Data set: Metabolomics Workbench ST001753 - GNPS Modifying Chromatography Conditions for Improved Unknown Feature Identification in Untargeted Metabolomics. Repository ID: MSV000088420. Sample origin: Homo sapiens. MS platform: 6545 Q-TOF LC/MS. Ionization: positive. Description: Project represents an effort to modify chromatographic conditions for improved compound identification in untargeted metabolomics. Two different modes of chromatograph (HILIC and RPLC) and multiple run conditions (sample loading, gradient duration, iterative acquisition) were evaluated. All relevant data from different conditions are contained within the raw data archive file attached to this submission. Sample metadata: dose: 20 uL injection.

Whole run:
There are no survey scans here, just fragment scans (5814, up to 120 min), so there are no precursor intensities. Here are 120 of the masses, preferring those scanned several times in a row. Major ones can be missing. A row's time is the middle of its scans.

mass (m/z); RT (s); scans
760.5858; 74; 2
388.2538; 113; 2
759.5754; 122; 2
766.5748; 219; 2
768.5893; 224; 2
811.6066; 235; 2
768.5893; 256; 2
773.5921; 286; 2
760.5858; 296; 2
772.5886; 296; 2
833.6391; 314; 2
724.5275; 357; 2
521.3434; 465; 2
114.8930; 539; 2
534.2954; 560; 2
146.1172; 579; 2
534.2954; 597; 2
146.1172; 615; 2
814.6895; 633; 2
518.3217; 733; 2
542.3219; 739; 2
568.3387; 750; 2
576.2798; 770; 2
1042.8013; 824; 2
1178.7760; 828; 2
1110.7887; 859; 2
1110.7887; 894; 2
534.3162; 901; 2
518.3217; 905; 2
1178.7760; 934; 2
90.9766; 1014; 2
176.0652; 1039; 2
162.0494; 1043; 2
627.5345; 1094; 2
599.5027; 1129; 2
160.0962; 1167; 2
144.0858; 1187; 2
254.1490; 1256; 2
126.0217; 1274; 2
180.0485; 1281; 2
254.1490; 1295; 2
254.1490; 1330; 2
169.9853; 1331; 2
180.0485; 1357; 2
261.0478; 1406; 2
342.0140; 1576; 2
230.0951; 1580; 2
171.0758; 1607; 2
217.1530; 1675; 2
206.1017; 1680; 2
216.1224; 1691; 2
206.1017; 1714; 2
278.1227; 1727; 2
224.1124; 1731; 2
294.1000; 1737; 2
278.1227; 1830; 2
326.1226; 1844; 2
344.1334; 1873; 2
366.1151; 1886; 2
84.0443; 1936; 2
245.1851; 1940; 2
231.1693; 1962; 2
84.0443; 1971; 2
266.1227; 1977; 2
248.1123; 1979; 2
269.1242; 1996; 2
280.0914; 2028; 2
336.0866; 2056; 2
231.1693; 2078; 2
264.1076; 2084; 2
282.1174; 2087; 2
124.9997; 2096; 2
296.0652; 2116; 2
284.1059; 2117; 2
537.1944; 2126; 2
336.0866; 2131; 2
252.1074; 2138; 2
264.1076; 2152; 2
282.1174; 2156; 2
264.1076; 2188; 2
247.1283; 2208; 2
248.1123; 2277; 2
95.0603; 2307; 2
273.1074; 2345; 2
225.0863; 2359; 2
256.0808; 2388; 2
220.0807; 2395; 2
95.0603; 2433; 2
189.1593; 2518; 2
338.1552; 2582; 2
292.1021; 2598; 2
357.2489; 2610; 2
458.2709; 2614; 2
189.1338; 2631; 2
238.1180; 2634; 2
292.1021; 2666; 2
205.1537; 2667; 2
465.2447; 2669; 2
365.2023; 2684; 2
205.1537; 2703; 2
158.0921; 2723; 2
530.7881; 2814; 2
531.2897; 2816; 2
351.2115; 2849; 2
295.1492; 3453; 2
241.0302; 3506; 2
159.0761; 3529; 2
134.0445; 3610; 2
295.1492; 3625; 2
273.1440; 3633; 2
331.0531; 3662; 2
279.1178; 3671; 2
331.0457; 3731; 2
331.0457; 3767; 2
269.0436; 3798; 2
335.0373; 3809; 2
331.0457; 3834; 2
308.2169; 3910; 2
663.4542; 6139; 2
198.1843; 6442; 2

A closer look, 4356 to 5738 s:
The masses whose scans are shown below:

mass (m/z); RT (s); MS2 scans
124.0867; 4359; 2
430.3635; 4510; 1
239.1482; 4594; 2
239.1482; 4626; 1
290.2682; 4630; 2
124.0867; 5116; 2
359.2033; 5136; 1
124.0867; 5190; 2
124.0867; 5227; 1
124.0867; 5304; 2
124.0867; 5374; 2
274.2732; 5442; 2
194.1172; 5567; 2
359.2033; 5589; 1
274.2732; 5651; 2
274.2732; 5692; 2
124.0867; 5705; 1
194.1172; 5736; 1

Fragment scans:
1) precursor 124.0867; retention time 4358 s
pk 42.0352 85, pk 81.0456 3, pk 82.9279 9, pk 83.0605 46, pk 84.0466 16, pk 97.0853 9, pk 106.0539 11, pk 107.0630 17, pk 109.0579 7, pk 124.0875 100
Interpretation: Composition C6H10N3+; not identified further. This scan alone may not settle the call.

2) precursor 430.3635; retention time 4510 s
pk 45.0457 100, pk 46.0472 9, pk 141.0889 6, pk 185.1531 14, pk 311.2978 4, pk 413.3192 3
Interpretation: Tentative formulas, best first: C23H48N3O4+ 0.37.

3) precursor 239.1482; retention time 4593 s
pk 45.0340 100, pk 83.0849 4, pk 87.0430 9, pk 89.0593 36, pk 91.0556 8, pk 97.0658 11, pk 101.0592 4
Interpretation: [M+H]+ of C10H22O6; a weak lead is pentaethylene glycol, OCCOCCOCCOCCOCCO or something close to it. Estimated probability 0.70.
Peak formulas, by exact mass: 45.0340 = C2H5O+ | 83.0849 = C6H11+ | 87.0430 = C4H7O2+ | 89.0593 = C4H9O2+ | 101.0592 = C5H9O2+
Ranked candidates for C10H22O6 [M+H]+: pentaethylene glycol, OCCOCCOCCOCCOCCO 24% | other 76%

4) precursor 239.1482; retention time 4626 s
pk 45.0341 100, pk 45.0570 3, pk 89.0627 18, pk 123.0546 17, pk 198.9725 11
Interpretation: [M+H]+ of C10H22O6; best candidate, uncertain: pentaethylene glycol, OCCOCCOCCOCCOCCO. Estimated probability 0.61. Likely class: Organooxygen compounds. This scan alone may not settle the call.
Peak formulas, by exact mass: 45.0341 = C2H5O+
Ranked candidates for C10H22O6 [M+H]+: pentaethylene glycol, OCCOCCOCCOCCOCCO 61% | other 39%

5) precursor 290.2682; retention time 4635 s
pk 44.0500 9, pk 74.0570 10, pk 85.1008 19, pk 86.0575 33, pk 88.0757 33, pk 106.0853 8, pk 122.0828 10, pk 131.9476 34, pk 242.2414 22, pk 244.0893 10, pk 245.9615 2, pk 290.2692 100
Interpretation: Likely formula C16H35NO3 ([M+H]+, ion C16H36NO3+).

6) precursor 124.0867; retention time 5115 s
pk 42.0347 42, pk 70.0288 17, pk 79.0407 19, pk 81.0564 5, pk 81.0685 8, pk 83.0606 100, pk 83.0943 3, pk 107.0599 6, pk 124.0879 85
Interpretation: Composition C6H10N3+; not identified further. Estimated probability 1.00.
Peak formulas, by exact mass: 42.0347 = C2H4N+ loss of C4H6N2 | 79.0407 = C5H5N+• | 83.0606 = C4H7N2+ loss of C2H3N | 107.0599 = C6H7N2+ loss of NH3 | 124.0879 = precursor

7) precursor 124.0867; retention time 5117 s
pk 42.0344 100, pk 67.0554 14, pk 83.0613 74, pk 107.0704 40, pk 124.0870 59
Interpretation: Composition C6H10N3+; not identified further. Estimated probability 1.00.
Peak formulas, by exact mass: 42.0344 = C2H4N+ loss of C4H6N2 | 83.0613 = C4H7N2+ loss of C2H3N | 124.0870 = precursor

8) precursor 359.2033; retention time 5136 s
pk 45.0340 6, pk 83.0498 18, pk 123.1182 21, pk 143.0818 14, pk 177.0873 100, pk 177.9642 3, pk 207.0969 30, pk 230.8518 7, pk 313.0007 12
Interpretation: Small ions: 83.0498 C5H7O+, 45.0340 C2H5O+.

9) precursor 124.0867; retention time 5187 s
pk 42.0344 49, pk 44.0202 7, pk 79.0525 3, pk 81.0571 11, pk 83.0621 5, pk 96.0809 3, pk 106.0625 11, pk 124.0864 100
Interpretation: Likely formula C6H9N3 ([M+H]+, ion C6H10N3+). Estimated probability 0.95.
Peak formulas, by exact mass: 42.0344 = C2H4N+ loss of C4H6N2 | 124.0864 = precursor
Ranked candidates for C6H9N3 [M+H]+: 2,4,6-trimethyl-1,3,5-triazine, Cc1nc(C)nc(C)n1 12% | other 88%

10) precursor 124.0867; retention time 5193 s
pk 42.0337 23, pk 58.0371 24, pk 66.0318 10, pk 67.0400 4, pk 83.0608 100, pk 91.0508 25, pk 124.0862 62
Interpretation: Composition C6H10N3+; not identified further. Estimated probability 1.00. Likely class: Organonitrogen compounds.
Peak formulas, by exact mass: 42.0337 = C2H4N+ loss of C4H6N2 | 83.0608 = C4H7N2+ loss of C2H3N | 124.0862 = precursor

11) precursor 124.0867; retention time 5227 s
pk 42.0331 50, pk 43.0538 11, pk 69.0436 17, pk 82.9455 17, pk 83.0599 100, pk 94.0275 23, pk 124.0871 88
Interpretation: Composition C6H10N3+; not identified further. Estimated probability 1.00.
Peak formulas, by exact mass: 42.0331 = C2H4N+ loss of C4H6N2 | 43.0538 = C3H7+ loss of C3H3N3 | 83.0599 = C4H7N2+ loss of C2H3N | 124.0871 = precursor

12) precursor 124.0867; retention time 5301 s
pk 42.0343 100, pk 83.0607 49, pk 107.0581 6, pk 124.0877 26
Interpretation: Composition C6H10N3+; not identified further. Estimated probability 1.00.
Peak formulas, by exact mass: 42.0343 = C2H4N+ loss of C4H6N2 | 83.0607 = C4H7N2+ loss of C2H3N | 124.0877 = precursor

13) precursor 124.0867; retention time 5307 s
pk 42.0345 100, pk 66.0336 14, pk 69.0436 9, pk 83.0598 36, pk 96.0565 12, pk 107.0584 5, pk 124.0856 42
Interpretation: Composition C6H10N3+; not identified further. Estimated probability 0.98.
Peak formulas, by exact mass: 42.0345 = C2H4N+ loss of C4H6N2 | 66.0336 = C4H4N+ loss of C2H6N2 | 69.0436 = C3H5N2+ loss of C3H5N | 83.0598 = C4H7N2+ loss of C2H3N | 96.0565 = C4H6N3+ loss of C2H4 | 124.0856 = precursor

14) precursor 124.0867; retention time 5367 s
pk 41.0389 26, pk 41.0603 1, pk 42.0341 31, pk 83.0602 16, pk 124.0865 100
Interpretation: Composition C6H10N3+; not identified further. Estimated probability 1.00.
Peak formulas, by exact mass: 41.0389 = C3H5+ loss of C3H5N3 | 42.0341 = C2H4N+ loss of C4H6N2 | 83.0602 = C4H7N2+ loss of C2H3N | 124.0865 = precursor

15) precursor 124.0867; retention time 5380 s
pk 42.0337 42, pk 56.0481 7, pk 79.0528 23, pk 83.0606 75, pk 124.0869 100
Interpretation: Composition C6H10N3+; not identified further. Estimated probability 1.00.
Peak formulas, by exact mass: 42.0337 = C2H4N+ loss of C4H6N2 | 83.0606 = C4H7N2+ loss of C2H3N | 124.0869 = precursor

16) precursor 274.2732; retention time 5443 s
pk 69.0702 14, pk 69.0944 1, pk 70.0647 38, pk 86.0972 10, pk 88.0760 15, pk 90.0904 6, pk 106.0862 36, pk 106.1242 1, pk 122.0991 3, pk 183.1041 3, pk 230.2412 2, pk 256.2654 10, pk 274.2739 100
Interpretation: Composition C16H36NO2+; not identified further. Estimated probability 1.00. Likely class: Fatty Acyls.
Peak formulas, by exact mass: 69.0702 = C5H9+ | 274.2739 = precursor

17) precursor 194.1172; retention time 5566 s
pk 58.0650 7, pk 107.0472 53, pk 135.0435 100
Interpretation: Composition C11H16NO2+; not identified further. Estimated probability 1.00.
Peak formulas, by exact mass: 58.0650 = C3H8N+ | 135.0435 = C8H7O2+ loss of C3H9N

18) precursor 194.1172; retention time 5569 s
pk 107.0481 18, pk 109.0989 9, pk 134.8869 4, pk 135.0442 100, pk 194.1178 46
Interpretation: Composition C11H16NO2+; not identified further. Estimated probability 1.00.
Peak formulas, by exact mass: 107.0481 = C7H7O+ loss of C4H9NO | 135.0442 = C8H7O2+ loss of C3H9N | 194.1178 = precursor

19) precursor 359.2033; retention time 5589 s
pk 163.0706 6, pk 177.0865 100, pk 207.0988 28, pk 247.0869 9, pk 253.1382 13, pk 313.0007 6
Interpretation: Composition C14H27N6O5+; not identified further. Estimated probability 0.97. Likely class: Organonitrogen compounds.
Peak formulas, by exact mass: 163.0706 = C5H11N2O4+ | 177.0865 = C6H13N2O4+ | 207.0988 = C10H13N3O2+•

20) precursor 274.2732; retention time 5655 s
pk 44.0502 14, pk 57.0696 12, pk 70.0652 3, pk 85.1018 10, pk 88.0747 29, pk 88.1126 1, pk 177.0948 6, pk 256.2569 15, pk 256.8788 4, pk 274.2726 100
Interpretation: Composition C16H36NO2+; not identified further. Estimated probability 1.00.
Peak formulas, by exact mass: 57.0696 = C4H9+ | 85.1018 = C6H13+ | 274.2726 = precursor

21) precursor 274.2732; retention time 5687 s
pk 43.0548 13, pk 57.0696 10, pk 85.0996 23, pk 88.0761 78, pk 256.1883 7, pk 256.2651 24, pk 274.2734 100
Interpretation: Composition C16H36NO2+; not identified further. Estimated probability 1.00.
Peak formulas, by exact mass: 43.0548 = C3H7+ | 57.0696 = C4H9+ | 274.2734 = precursor

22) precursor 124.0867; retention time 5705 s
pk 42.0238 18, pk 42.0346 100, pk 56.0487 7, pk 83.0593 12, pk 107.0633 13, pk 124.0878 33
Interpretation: Likely formula C6H9N3 ([M+H]+, ion C6H10N3+). Estimated probability 0.98.
Peak formulas, by exact mass: 42.0346 = C2H4N+ loss of C4H6N2 | 56.0487 = C3H6N+ loss of C3H4N2 | 83.0593 = C4H7N2+ loss of C2H3N | 124.0878 = precursor
Ranked candidates for C6H9N3 [M+H]+: 3,3'-Iminobispropanenitrile, N#CCCNCCC#N 41% | benzene-1,3,5-triamine, Nc1cc(N)cc(N)c1 6% | other 53%

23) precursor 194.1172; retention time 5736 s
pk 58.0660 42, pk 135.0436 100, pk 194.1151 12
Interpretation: Likely formula C11H15NO2 ([M+H]+, ion C11H16NO2+). Estimated probability 0.93.
Peak formulas, by exact mass: 58.0660 = C3H8N+ | 135.0436 = C8H7O2+ loss of C3H9N | 194.1151 = precursor
Ranked candidates for C11H15NO2 [M+H]+: 1,3-Benzodioxolylbutanamine, CCC(N)Cc1ccc2c(c1)OCO2 26% | 3-[[ethyl(methyl)amino]methyl]benzoic acid, CCN(C)Cc1cccc(C(=O)O)c1 7% | CNC(C)Cc1cccc(C(=O)O)c1 (in silico) 3% | other 64%

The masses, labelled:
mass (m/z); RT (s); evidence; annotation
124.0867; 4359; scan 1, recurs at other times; probably C6H10N3+ (perhaps background, or a peak's tail)
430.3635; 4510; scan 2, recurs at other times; unassigned (perhaps background, or a peak's tail)
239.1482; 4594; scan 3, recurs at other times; tentatively pentaethylene glycol or an isomer, C10H22O6 [M+H]+, usually a lab contaminant (perhaps background, or a peak's tail)
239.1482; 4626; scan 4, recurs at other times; tentatively pentaethylene glycol, C10H22O6 [M+H]+, usually a lab contaminant (perhaps background, or a peak's tail)
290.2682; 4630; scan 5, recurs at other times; probably C16H35NO3 [M+H]+ (perhaps background, or a peak's tail)
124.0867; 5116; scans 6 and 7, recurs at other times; C6H10N3+ (perhaps background, or a peak's tail)
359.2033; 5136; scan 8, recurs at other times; unassigned (perhaps background, or a peak's tail)
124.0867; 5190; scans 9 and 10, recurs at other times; probably C6H9N3 [M+H]+ (perhaps background, or a peak's tail)
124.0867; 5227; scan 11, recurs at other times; C6H10N3+ (perhaps background, or a peak's tail)
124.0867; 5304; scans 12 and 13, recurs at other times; C6H10N3+ (perhaps background, or a peak's tail)
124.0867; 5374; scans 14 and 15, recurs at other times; C6H10N3+ (perhaps background, or a peak's tail)
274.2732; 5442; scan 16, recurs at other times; C16H36NO2+ (perhaps background, or a peak's tail)
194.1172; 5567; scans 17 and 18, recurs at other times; C11H16NO2+ (perhaps background, or a peak's tail)
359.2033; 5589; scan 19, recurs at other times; C14H27N6O5+ (perhaps background, or a peak's tail)
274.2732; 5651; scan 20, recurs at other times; C16H36NO2+ (perhaps background, or a peak's tail)
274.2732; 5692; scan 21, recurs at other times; C16H36NO2+ (perhaps background, or a peak's tail)
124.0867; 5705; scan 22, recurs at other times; probably C6H9N3 [M+H]+ (perhaps background, or a peak's tail)
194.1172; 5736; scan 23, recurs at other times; probably C11H15NO2 [M+H]+ (perhaps background, or a peak's tail)